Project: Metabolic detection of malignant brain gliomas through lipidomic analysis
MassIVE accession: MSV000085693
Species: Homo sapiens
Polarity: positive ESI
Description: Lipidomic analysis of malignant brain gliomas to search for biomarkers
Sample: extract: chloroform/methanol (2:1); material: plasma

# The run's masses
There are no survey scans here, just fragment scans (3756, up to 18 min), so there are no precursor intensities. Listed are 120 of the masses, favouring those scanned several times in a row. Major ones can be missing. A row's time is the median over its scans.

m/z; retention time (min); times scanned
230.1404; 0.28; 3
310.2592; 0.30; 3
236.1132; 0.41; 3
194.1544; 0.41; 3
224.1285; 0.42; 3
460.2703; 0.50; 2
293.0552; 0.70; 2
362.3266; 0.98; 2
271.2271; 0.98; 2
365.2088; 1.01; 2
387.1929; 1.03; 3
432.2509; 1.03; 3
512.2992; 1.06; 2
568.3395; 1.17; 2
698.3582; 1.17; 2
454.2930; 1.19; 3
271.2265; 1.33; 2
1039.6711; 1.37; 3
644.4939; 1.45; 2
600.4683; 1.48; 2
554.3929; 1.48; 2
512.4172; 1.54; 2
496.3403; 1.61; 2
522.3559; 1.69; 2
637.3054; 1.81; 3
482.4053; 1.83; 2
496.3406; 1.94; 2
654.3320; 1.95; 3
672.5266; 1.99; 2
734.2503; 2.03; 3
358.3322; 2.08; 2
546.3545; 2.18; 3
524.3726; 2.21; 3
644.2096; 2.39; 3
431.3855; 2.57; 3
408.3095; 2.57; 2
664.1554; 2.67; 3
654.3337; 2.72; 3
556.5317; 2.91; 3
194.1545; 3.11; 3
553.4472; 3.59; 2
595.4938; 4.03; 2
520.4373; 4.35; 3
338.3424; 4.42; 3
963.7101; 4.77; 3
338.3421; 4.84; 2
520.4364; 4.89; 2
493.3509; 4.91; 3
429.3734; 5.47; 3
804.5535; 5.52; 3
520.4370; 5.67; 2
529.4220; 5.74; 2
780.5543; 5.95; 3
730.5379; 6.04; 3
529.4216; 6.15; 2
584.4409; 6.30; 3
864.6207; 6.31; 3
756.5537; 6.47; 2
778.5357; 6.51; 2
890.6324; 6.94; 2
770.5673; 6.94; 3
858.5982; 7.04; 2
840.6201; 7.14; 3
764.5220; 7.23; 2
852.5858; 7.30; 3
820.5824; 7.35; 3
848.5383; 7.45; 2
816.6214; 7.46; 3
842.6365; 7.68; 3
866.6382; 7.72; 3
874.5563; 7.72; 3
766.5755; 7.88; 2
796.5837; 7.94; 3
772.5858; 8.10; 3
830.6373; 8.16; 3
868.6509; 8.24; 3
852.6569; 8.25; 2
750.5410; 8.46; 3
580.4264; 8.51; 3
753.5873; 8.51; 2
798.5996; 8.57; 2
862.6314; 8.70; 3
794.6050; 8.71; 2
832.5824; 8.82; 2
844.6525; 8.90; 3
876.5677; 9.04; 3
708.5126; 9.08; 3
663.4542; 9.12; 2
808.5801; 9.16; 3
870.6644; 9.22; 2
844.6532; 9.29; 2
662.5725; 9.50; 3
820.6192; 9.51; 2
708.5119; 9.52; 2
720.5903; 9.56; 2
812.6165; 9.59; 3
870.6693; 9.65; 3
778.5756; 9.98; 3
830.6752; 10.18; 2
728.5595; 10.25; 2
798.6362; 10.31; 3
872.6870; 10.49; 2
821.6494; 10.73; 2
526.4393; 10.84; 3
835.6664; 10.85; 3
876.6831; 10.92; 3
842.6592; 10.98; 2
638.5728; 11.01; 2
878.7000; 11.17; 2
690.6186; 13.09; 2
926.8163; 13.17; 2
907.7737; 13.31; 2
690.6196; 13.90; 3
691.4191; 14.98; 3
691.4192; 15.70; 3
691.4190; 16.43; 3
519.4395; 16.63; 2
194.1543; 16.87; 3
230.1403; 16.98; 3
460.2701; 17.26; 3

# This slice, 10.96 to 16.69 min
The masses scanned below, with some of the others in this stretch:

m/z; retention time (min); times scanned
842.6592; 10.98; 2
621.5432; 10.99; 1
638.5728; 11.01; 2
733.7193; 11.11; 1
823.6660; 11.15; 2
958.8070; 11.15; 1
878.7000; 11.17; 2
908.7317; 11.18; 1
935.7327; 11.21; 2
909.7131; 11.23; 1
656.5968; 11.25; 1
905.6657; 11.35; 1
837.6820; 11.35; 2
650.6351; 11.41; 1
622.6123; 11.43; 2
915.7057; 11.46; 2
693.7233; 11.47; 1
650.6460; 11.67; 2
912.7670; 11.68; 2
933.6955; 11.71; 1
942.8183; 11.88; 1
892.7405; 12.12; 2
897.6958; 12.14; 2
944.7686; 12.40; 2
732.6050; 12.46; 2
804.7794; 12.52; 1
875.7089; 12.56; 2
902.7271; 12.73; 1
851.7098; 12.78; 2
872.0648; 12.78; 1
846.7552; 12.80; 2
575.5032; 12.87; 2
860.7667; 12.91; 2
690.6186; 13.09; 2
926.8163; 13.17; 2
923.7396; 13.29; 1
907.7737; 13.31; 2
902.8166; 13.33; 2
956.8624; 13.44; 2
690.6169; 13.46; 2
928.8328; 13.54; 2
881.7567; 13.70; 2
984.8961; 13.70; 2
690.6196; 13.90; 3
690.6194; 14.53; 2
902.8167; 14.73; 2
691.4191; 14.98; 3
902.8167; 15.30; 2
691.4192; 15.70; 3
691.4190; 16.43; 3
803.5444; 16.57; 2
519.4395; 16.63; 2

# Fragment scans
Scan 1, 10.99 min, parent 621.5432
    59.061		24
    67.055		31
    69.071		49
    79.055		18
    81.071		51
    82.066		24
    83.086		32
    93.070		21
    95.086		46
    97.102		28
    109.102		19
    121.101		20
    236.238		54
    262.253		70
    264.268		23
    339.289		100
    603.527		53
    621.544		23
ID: Ion C39H73O5+, likely [M+H]+ of C39H72O5; structure open.
Peak assignments:
  621.544: C39H73O5+ (precursor)
  339.289: C21H39O3+
  121.101: C9H13+
  109.102: C8H13+
  97.102: C7H13+
  95.086: C7H11+
  93.070: C7H9+
  83.086: C6H11+
  81.071: C6H9+
  79.055: C6H7+
  69.071: C5H9+
  67.055: C5H7+

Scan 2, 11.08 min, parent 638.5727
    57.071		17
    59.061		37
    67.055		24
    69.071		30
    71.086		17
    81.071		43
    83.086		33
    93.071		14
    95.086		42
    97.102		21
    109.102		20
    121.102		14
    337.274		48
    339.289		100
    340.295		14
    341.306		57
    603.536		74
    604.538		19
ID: Appears at about the same time as scan 1, and together they fit one molecule, C39H72O5, as [M+H]+ there and [M+NH4]+ here. Lipid: DG 36:2 (C39H72O5, [M+NH4]+).
Peak assignments:
  603.536: C39H71O4+ (H2O + NH3 lost)
  341.306: C21H41O3+
  339.289: C21H39O3+
  337.274: C21H37O3+
  121.102: C9H13+
  109.102: C8H13+
  97.102: C7H13+
  95.086: C7H11+
  93.071: C7H9+
  83.086: C6H11+
  81.071: C6H9+
  71.086: C5H11+
  69.071: C5H9+
  67.055: C5H7+
  57.071: C4H9+

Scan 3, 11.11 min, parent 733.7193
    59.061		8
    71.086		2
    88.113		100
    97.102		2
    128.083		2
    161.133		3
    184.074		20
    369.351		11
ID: Ranked ion formulas (unconfirmed): C47H93N2O3+ 0.73. The first would be C47H92N2O3 as [M+H]+. If C47H93N2O3+: assigned product ions: 88.113 C5H14N+, 59.061 C2H7N2+.

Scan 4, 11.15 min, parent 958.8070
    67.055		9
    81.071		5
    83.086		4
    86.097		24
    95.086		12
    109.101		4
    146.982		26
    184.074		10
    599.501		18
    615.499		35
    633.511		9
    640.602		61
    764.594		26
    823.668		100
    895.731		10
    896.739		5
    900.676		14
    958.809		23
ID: Fragments with one fitting formula: 95.086 C7H11+, 86.097 C5H12N+, 81.071 C6H9+, 67.055 C5H7+.

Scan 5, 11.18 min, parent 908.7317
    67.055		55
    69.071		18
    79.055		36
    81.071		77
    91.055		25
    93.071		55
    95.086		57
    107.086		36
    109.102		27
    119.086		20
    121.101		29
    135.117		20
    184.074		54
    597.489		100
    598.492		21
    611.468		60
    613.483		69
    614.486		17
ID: Fragments with one fitting formula: 135.117 C10H15+, 121.101 C9H13+, 119.086 C9H11+, 109.102 C8H13+, 107.086 C8H11+, 95.086 C7H11+, 93.071 C7H9+, 91.055 C7H7+, 81.071 C6H9+, 79.055 C6H7+, 69.071 C5H9+, 67.055 C5H7+.

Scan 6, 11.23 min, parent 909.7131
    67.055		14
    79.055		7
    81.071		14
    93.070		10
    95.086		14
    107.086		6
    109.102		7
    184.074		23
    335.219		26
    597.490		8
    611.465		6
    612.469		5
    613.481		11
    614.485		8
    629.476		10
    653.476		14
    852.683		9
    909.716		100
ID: Fragments with one fitting formula: 109.102 C8H13+, 107.086 C8H11+, 95.086 C7H11+, 93.070 C7H9+, 81.071 C6H9+, 79.055 C6H7+, 67.055 C5H7+.

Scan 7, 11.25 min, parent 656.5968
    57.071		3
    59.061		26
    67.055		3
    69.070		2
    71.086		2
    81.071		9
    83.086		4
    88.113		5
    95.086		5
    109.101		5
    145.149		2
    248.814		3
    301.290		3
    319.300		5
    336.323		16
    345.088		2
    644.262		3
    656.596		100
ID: Composition C41H79NNaO3+; not identified further. Another ion of the same compound would help confirm this.
Peak assignments:
  656.596: C41H79NNaO3+ (precursor)
  336.323: C20H43NNaO+
  109.101: C8H13+
  95.086: C7H11+
  88.113: C5H14N+
  83.086: C6H11+
  81.071: C6H9+
  71.086: C5H11+
  69.070: C5H9+
  67.055: C5H7+
  57.071: C4H9+

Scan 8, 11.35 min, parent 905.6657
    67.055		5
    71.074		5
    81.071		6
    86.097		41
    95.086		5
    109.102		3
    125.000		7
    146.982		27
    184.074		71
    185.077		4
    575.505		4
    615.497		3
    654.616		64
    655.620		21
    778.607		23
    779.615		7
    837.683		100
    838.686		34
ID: Fragments with one fitting formula: 95.086 C7H11+, 86.097 C5H12N+, 81.071 C6H9+.

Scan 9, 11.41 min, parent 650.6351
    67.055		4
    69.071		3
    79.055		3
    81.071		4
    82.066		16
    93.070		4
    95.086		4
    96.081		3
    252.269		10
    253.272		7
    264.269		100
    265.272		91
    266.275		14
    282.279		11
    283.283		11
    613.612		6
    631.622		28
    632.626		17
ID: Composition C42H82NO3+; not identified further. The selected precursor is its M+2 isotope peak.

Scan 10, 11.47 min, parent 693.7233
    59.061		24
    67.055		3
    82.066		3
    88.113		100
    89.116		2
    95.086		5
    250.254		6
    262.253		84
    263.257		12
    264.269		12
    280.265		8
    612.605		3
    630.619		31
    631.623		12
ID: Fragments with one fitting formula: 88.113 C5H14N+, 59.061 C2H7N2+.

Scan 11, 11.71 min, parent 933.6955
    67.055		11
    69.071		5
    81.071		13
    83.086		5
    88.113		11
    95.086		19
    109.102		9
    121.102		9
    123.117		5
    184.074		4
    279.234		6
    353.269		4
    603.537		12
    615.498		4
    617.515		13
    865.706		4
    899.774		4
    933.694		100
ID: Fragments with one fitting formula: 123.117 C9H15+, 121.102 C9H13+, 109.102 C8H13+, 95.086 C7H11+, 88.113 C5H14N+, 83.086 C6H11+, 81.071 C6H9+, 69.071 C5H9+, 67.055 C5H7+.

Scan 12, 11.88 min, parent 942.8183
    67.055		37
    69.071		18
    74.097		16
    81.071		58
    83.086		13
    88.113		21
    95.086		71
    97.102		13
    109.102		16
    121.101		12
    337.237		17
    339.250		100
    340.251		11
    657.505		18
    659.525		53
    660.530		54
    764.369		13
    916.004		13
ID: Tentative composition C59H108NO7+. A better scan would help confirm this.
Peak assignments:
  659.525: C41H71O6+
  121.101: C9H13+
  109.102: C8H13+
  97.102: C7H13+
  95.086: C7H11+
  83.086: C6H11+
  81.071: C6H9+
  69.071: C5H9+
  67.055: C5H7+

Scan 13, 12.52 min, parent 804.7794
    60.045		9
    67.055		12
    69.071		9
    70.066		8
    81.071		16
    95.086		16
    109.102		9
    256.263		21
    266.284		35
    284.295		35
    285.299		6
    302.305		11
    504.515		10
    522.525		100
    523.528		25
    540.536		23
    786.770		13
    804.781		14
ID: Mass differences fit H2O to 786.770. Fragments with one fitting formula: 109.102 C8H13+, 95.086 C7H11+, 81.071 C6H9+, 70.066 C4H8N+, 69.071 C5H9+, 67.055 C5H7+, 60.045 C2H6NO+.

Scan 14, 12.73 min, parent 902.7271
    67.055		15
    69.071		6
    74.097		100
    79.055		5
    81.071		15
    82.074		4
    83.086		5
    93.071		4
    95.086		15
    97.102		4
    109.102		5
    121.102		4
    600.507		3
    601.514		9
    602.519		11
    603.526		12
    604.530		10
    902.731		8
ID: Composition C57H98NaO6+; not identified further. The selected precursor is its M+1 isotope peak.

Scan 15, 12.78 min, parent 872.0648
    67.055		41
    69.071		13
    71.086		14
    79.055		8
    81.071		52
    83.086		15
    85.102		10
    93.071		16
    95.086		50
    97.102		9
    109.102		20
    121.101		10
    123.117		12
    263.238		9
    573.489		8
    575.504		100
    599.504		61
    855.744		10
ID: Fragments with one fitting formula: 123.117 C9H15+, 121.101 C9H13+, 109.102 C8H13+, 97.102 C7H13+, 95.086 C7H11+, 93.071 C7H9+, 85.102 C6H13+, 83.086 C6H11+, 81.071 C6H9+, 79.055 C6H7+, 71.086 C5H11+, 69.071 C5H9+, 67.055 C5H7+.

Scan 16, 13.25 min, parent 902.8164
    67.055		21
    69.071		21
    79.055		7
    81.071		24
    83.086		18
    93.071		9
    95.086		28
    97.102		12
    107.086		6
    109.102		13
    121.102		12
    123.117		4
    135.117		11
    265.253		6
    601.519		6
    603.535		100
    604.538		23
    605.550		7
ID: Lipid: TG 54:3 (C57H104O6, [M+NH4]+). Sum composition; the individual chains are not resolved.
Peak assignments:
  605.550: C39H73O4+
  603.535: C39H71O4+
  601.519: C39H69O4+
  265.253: C18H33O+
  135.117: C10H15+
  123.117: C9H15+
  121.102: C9H13+
  109.102: C8H13+
  107.086: C8H11+
  97.102: C7H13+
  95.086: C7H11+
  93.071: C7H9+
  83.086: C6H11+
  81.071: C6H9+
  79.055: C6H7+
  69.071: C5H9+
  67.055: C5H7+

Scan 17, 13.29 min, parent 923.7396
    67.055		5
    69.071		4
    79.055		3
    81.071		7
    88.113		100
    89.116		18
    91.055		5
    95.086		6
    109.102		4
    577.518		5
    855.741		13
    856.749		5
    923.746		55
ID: Appears at about the same time as scan 16, and together they fit one molecule, C57H104O6, as [M+NH4]+ there and [M+K]+ here. Going by this scan only: Fragments with one fitting formula: 95.086 C7H11+, 91.055 C7H7+, 88.113 C5H14N+, 81.071 C6H9+.

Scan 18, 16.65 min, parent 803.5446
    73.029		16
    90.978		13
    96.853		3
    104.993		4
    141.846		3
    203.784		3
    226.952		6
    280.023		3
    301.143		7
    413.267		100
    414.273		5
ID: Tentative composition C48H76NaO8+. Class: Steroids and steroid derivatives.
Peak assignments:
  413.267: C24H38NaO4+
  301.143: C16H22NaO4+
  73.029: C3H5O2+

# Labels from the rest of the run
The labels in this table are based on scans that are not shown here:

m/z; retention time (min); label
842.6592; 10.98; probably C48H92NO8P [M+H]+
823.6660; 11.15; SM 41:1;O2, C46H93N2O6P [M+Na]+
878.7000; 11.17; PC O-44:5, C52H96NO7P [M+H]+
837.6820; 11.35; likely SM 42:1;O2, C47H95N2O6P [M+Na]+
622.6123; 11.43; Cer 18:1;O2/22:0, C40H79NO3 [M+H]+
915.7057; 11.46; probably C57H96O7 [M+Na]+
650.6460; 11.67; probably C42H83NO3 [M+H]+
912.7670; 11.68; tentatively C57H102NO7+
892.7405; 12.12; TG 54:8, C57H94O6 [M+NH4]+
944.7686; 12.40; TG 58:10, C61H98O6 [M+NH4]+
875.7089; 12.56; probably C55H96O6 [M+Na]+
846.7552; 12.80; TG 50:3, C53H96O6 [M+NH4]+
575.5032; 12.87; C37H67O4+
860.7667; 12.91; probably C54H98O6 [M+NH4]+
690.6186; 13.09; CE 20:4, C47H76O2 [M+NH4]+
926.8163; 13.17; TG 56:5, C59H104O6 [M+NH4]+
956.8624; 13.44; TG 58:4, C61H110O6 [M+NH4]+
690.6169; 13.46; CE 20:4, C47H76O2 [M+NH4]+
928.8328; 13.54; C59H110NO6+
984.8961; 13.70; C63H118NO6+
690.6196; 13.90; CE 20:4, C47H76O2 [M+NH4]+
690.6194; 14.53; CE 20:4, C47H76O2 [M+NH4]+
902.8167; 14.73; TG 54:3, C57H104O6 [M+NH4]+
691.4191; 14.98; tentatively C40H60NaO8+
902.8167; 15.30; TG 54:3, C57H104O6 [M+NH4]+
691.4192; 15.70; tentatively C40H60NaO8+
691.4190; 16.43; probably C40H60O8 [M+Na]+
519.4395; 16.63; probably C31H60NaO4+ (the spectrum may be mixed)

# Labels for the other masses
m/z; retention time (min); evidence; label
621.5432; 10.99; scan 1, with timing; probably [M+H]+ of the molecule that gives 638.5728 (DG 36:2)
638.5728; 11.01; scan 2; DG 36:2, C39H72O5 [M+NH4]+
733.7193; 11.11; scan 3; unknown
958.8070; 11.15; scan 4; unknown
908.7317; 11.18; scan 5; unknown
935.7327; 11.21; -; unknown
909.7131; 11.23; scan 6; unknown
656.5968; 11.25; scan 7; probably C41H79NNaO3+
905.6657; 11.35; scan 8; unknown
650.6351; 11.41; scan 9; perhaps an isotope peak of C42H82NO3+
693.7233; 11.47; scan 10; unknown
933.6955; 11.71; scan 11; unknown
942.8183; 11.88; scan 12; tentatively C59H108NO7+
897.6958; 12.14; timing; probably [M+Na]+ of the molecule that gives 892.7405 (TG 54:8)
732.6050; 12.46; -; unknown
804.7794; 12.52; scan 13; unknown
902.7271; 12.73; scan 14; perhaps an isotope peak of C57H98NaO6+
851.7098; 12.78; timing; probably [M+Na]+ of the molecule that gives 846.7552 (TG 50:3)
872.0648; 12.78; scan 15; unknown
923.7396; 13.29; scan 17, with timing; probably [M+K]+ of the molecule that gives 902.8166 (TG 54:3)
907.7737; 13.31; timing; probably [M+Na]+ of the molecule that gives 902.8166 (TG 54:3)
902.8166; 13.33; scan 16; TG 54:3, C57H104O6 [M+NH4]+
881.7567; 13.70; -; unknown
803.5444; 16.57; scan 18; tentatively C48H76NaO8+

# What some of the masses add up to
- At 11.01 min, 2 masses probably come from one molecule, DG 36:2 (C39H72O5): 638.5728 [M+NH4]+ and 621.5432 [M+H]+.
- At 12.12 min, 2 masses probably come from one molecule, TG 54:8 (C57H94O6): 892.7405 [M+NH4]+ and 897.6958 [M+Na]+.
- At 12.80 min, 2 masses probably come from one molecule, TG 50:3 (C53H96O6): 846.7552 [M+NH4]+ and 851.7098 [M+Na]+.
- At 13.33 min, 3 masses probably come from one molecule, TG 54:3 (C57H104O6): 902.8166 [M+NH4]+, 907.7737 [M+Na]+ and 923.7396 [M+K]+.